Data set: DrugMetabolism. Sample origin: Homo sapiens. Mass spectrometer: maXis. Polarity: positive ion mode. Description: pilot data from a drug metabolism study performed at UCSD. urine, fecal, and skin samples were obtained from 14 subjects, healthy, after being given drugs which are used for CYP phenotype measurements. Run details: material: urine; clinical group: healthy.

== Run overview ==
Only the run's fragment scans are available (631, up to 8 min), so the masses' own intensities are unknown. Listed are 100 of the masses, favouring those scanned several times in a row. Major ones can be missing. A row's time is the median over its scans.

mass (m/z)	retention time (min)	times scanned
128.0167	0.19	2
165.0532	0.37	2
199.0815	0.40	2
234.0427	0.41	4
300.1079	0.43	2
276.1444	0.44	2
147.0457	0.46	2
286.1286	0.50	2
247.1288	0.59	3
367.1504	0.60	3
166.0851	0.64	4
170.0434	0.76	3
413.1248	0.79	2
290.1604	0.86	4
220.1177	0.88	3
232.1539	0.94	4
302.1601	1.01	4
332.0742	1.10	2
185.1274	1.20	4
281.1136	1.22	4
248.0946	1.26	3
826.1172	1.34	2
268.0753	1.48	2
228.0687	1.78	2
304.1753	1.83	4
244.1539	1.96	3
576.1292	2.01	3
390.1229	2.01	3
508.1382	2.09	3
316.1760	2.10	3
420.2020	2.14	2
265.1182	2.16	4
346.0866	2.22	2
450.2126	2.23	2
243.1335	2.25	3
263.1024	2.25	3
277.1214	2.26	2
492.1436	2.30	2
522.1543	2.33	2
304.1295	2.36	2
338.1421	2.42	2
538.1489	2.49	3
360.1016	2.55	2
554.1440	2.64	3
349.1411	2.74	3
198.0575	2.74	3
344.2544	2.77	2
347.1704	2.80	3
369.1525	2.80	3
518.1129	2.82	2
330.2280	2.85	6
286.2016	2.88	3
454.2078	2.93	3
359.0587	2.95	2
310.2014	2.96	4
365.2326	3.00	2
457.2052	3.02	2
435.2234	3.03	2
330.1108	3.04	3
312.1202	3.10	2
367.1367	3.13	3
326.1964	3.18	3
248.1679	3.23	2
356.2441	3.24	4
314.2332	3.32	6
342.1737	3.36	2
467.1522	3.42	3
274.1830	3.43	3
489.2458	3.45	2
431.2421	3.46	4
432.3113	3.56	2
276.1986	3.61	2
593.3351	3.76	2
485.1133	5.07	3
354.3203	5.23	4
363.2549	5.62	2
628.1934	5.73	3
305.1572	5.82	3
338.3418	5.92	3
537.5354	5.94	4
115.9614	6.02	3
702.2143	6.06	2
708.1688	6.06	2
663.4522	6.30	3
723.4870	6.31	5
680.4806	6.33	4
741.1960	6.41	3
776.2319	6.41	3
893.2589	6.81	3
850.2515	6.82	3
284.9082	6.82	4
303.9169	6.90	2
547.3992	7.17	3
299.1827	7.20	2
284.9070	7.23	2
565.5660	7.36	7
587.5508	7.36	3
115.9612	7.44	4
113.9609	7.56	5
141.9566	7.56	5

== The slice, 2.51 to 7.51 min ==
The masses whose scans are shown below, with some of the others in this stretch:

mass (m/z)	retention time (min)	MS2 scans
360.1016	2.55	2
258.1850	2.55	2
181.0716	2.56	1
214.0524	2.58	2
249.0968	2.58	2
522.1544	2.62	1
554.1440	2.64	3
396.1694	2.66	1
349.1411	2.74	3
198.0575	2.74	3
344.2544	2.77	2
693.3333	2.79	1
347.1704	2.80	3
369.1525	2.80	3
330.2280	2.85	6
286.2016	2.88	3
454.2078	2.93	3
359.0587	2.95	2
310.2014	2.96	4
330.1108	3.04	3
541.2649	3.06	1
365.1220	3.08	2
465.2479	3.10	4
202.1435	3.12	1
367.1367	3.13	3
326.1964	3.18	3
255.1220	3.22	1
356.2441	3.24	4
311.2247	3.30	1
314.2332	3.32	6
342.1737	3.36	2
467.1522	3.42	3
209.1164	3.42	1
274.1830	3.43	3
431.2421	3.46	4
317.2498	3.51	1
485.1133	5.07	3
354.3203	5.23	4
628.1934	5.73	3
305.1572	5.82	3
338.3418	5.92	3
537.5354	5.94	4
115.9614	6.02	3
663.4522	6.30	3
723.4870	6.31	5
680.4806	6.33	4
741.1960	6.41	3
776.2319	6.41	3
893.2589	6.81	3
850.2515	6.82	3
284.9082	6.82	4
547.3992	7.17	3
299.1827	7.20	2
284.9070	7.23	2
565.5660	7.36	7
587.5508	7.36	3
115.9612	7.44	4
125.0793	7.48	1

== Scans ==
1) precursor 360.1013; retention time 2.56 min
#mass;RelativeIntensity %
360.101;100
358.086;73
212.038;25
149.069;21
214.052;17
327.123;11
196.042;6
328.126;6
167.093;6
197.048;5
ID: Likely formula C17H17N3O4S ([M+H]+, ion C17H18N3O4S+).

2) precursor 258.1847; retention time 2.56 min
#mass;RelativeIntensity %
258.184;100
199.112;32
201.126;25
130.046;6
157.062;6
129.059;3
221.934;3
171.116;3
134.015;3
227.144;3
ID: Ion formula C17H24NO+; adduct and structure open. Likely class: Morphinans. This scan alone may not settle the call.
Peaks: m/z 258.184 C17H24NO+ precursor; m/z 201.126 C14H17O+ (C3H7N lost); m/z 199.112 C14H15O+ (C3H9N lost); m/z 171.116 C13H15+ (C4H9NO lost); m/z 157.062 C11H9O+ (C6H15N lost)

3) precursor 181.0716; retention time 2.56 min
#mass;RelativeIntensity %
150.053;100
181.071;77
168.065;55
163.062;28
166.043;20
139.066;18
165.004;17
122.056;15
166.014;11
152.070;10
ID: Best ion formula, uncertain: C7H9N4O2+. This spectrum alone may not be enough to confirm it.

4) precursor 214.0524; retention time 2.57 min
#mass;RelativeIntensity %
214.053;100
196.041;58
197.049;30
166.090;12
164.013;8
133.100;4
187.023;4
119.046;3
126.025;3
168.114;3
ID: Best ion formula, uncertain: C9H12NO3S+. This scan alone may not settle the call.
Peaks: m/z 214.053 C9H12NO3S+ precursor; m/z 196.041 C9H10NO2S+ (H2O lost)

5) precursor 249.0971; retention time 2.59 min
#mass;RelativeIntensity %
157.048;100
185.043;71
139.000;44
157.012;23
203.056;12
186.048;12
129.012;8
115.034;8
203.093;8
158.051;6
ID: Likely formula C10H16O7 ([M+H]+, ion C10H17O7+). This scan alone may not settle the call.
Structure candidates for C10H16O7 [M+H]+, most likely first: CCOC(=O)CC(O)(CC(=O)OCC)C(=O)O, p=0.21; 5-ethoxy-3-ethoxycarbonyl-3-hydroxy-5-oxopentanoic acid, CCOC(=O)CC(O)(CC(=O)O)C(=O)OCC, p=0.11; 2-ethoxy-2-(2-ethoxy-2-oxoethyl)butanedioic acid, CCOC(=O)CC(CC(=O)O)(OCC)C(=O)O, p=0.03; something else, p=0.65
Peaks: m/z 185.043 C8H9O5+; m/z 157.048 C7H9O4+ (C3H8O3 lost)

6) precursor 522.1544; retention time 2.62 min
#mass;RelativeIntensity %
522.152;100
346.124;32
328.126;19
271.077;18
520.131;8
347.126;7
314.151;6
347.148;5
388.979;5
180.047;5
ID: Best ion formula, uncertain: C23H28N3O9S+. This scan alone may not settle the call.
Peaks: m/z 522.152 C23H28N3O9S+ precursor; m/z 347.148 C19H23O6+ (C4H5N3O3S lost); m/z 328.126 C17H18N3O4+ (C6H10O5S lost); m/z 180.047 C9H10NOS+

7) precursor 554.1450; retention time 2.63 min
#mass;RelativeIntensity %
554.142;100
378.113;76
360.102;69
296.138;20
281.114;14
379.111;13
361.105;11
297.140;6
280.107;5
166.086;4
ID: Likely formula C23H27N3O11S ([M+H]+, ion C23H28N3O11S+).
Peaks: m/z 554.142 C23H28N3O11S+ precursor; m/z 166.086 C9H12NO2+

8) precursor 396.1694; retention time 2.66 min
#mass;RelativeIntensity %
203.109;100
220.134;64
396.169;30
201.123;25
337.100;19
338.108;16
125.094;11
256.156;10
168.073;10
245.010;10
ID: Precursor loses C6H8O6 to 220.134. Formula candidates: C22H26N3O2S+, score 0.12.

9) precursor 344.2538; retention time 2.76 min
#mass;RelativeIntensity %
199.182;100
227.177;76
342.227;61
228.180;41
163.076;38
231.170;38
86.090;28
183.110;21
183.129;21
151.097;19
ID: Best ion formula, uncertain: C17H34N3O4+. This scan alone may not settle the call.

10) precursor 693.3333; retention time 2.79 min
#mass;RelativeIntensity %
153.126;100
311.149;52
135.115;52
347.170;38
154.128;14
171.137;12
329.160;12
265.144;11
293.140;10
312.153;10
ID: Best ion formula, uncertain: C32H53O16+.
Peaks: m/z 347.170 C16H27O8+; m/z 329.160 C16H25O7+; m/z 311.149 C16H23O6+; m/z 265.144 C15H21O4+; m/z 171.137 C10H19O2+; m/z 153.126 C10H17O+; m/z 135.115 C10H15+

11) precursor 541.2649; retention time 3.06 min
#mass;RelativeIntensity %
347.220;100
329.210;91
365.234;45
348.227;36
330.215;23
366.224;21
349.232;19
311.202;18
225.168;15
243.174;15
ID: Likely formula C27H40O11 ([M+H]+, ion C27H41O11+).
Structure candidates for C27H40O11 [M+H]+, most likely first: CC12CCC(OC3OC(C(=O)O)C(O)C(O)C3O)CC1CCC1C2C(=O)CC2(C)C1CCC2(O)C(=O)CO, p=0.34; something else, p=0.66
Peaks: m/z 349.232 C21H33O4+ (C6H8O7 lost); m/z 347.220 C21H31O4+ (C6H10O7 lost); m/z 329.210 C21H29O3+; m/z 311.202 C14H31O7+; m/z 243.174 C17H23O+

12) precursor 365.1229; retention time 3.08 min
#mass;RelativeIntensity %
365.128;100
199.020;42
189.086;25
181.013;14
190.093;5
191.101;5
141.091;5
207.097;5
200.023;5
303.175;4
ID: By mass alone: 141.091 C8H13O2+.

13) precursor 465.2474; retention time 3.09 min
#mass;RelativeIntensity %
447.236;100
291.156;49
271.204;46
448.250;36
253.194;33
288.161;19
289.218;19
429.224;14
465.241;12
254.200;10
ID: Best ion formula, uncertain: C25H37O8+.
Peaks: m/z 465.241 C25H37O8+ precursor; m/z 447.236 C25H35O7+ (H2O lost); m/z 429.224 C25H33O6+ (2 H2O lost); m/z 291.156 C17H23O4+ (C8H14O4 lost); m/z 271.204 C19H27O+ (C6H10O7 lost); m/z 253.194 C19H25+

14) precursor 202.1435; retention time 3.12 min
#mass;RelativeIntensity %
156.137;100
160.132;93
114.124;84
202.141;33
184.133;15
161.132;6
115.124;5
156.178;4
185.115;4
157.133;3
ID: [M+H]+ of C10H19NO3, probably N-Acetylaminooctanoic acid, CCCCCCC(NC(C)=O)C(=O)O. Likely class: Carboxylic acids and derivatives.
Structure candidates for C10H19NO3 [M+H]+, most likely first: N-Acetylaminooctanoic acid, CCCCCCC(NC(C)=O)C(=O)O, p=0.71; something else, p=0.29
Peaks: m/z 202.141 C10H20NO3+ precursor; m/z 184.133 C10H18NO2+ (H2O lost); m/z 160.132 C8H18NO2+ (C2H2O lost); m/z 156.137 C9H18NO+ (CH2O2 lost)

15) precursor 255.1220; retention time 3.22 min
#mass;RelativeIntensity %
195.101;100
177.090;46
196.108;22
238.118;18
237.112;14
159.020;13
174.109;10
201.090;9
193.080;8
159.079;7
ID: Best ion formula, uncertain: C13H19O5+.
Peaks: m/z 237.112 C13H17O4+ (H2O lost); m/z 201.090 C13H13O2+ (3 H2O lost); m/z 195.101 C11H15O3+ (C2H4O2 lost); m/z 177.090 C11H13O2+ (C2H6O3 lost); m/z 159.079 C11H11O+

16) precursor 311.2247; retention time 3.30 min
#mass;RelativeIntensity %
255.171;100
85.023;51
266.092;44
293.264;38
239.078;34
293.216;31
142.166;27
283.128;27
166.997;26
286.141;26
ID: Best ion formula, uncertain: C18H31O4+. This scan alone may not settle the call. Much of the strong signal is not assigned to this ion.

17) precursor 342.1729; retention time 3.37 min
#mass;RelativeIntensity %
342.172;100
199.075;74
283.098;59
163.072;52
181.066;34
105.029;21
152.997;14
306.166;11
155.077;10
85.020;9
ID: Precursor loses C3H9N to 283.098.

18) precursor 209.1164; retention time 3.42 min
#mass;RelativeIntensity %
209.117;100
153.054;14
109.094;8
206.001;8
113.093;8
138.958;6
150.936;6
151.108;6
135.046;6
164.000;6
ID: Best ion formula, uncertain: C12H17O3+.

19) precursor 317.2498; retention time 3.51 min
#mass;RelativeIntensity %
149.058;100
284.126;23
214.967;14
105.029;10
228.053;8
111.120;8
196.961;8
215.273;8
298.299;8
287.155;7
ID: Best ion formula, uncertain: C21H33O2+. This spectrum alone may not be enough to confirm it.
Peaks: m/z 149.058 C9H9O2+ (C12H24 lost)

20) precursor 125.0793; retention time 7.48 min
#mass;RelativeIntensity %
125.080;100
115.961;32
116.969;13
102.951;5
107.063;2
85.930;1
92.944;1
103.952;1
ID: Likely inorganic or metal-containing ion.

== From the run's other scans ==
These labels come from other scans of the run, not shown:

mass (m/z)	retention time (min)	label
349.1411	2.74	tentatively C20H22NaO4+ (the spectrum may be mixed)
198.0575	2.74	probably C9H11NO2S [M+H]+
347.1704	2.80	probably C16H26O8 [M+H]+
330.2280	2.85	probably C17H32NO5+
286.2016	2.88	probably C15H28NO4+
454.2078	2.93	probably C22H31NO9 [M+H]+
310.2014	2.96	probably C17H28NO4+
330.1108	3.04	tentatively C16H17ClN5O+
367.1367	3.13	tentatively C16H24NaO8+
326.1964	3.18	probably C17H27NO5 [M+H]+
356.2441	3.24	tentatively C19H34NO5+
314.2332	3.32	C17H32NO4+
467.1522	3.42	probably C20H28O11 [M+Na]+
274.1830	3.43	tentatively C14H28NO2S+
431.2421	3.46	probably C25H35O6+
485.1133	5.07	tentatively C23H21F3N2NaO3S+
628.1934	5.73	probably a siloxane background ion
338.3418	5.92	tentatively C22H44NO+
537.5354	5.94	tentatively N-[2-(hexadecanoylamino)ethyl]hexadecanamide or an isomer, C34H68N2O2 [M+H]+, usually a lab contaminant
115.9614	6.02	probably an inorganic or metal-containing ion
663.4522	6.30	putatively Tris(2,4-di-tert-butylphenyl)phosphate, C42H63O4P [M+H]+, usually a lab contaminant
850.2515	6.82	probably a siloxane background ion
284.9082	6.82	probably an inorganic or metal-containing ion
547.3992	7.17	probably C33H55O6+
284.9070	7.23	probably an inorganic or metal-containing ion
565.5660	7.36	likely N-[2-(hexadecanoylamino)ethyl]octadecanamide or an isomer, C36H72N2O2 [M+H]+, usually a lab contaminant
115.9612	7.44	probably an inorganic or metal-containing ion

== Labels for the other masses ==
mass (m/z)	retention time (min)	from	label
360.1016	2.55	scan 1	probably C17H17N3O4S [M+H]+
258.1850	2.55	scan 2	probably C17H24NO+
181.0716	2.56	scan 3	tentatively C7H9N4O2+
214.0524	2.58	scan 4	tentatively C9H12NO3S+
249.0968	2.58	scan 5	probably C10H16O7 [M+H]+
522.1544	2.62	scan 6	tentatively C23H28N3O9S+
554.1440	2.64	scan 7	probably C23H27N3O11S [M+H]+
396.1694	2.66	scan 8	unlabelled
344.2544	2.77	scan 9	tentatively C17H34N3O4+
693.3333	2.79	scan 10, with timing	probably [2M+H]+ of the molecule that gives 347.1704 (C16H26O8)
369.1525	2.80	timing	probably [M+Na]+ of the molecule that gives 347.1704 (C16H26O8)
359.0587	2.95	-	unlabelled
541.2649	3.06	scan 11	probably C27H40O11 [M+H]+
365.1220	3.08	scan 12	unlabelled
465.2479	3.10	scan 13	tentatively C25H37O8+
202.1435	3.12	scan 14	likely N-Acetylaminooctanoic acid, C10H19NO3 [M+H]+
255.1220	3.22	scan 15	tentatively C13H19O5+
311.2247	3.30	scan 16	tentatively C18H31O4+ (the spectrum may be mixed)
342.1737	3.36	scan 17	unlabelled
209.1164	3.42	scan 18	tentatively C12H17O3+
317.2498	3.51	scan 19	tentatively C21H33O2+
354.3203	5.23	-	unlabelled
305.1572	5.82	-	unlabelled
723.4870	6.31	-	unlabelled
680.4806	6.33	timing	probably [M+NH4]+ of the molecule that gives 663.4522 (putatively Tris(2,4-di-tert-butylphenyl)phosphate), usually a lab contaminant
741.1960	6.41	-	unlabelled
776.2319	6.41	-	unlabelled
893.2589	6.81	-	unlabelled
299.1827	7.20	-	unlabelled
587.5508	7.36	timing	probably [M+Na]+ of the molecule that gives 565.5660 (likely N-[2-(hexadecanoylamino)ethyl]octadecanamide or an isomer), usually a lab contaminant
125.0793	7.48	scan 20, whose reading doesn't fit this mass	unlabelled

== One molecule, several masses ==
- At 2.80 min, 3 masses probably come from one molecule, C16H26O8: 347.1704 [M+H]+, 369.1525 [M+Na]+ and 693.3333 [2M+H]+.
- At 6.30 min, 2 masses probably come from one molecule, putatively Tris(2,4-di-tert-butylphenyl)phosphate (C42H63O4P), usually a lab contaminant: 663.4522 [M+H]+ and 680.4806 [M+NH4]+.
- At 7.36 min, 2 masses probably come from one molecule, likely N-[2-(hexadecanoylamino)ethyl]octadecanamide or an isomer (C36H72N2O2), usually a lab contaminant: 565.5660 [M+H]+ and 587.5508 [M+Na]+.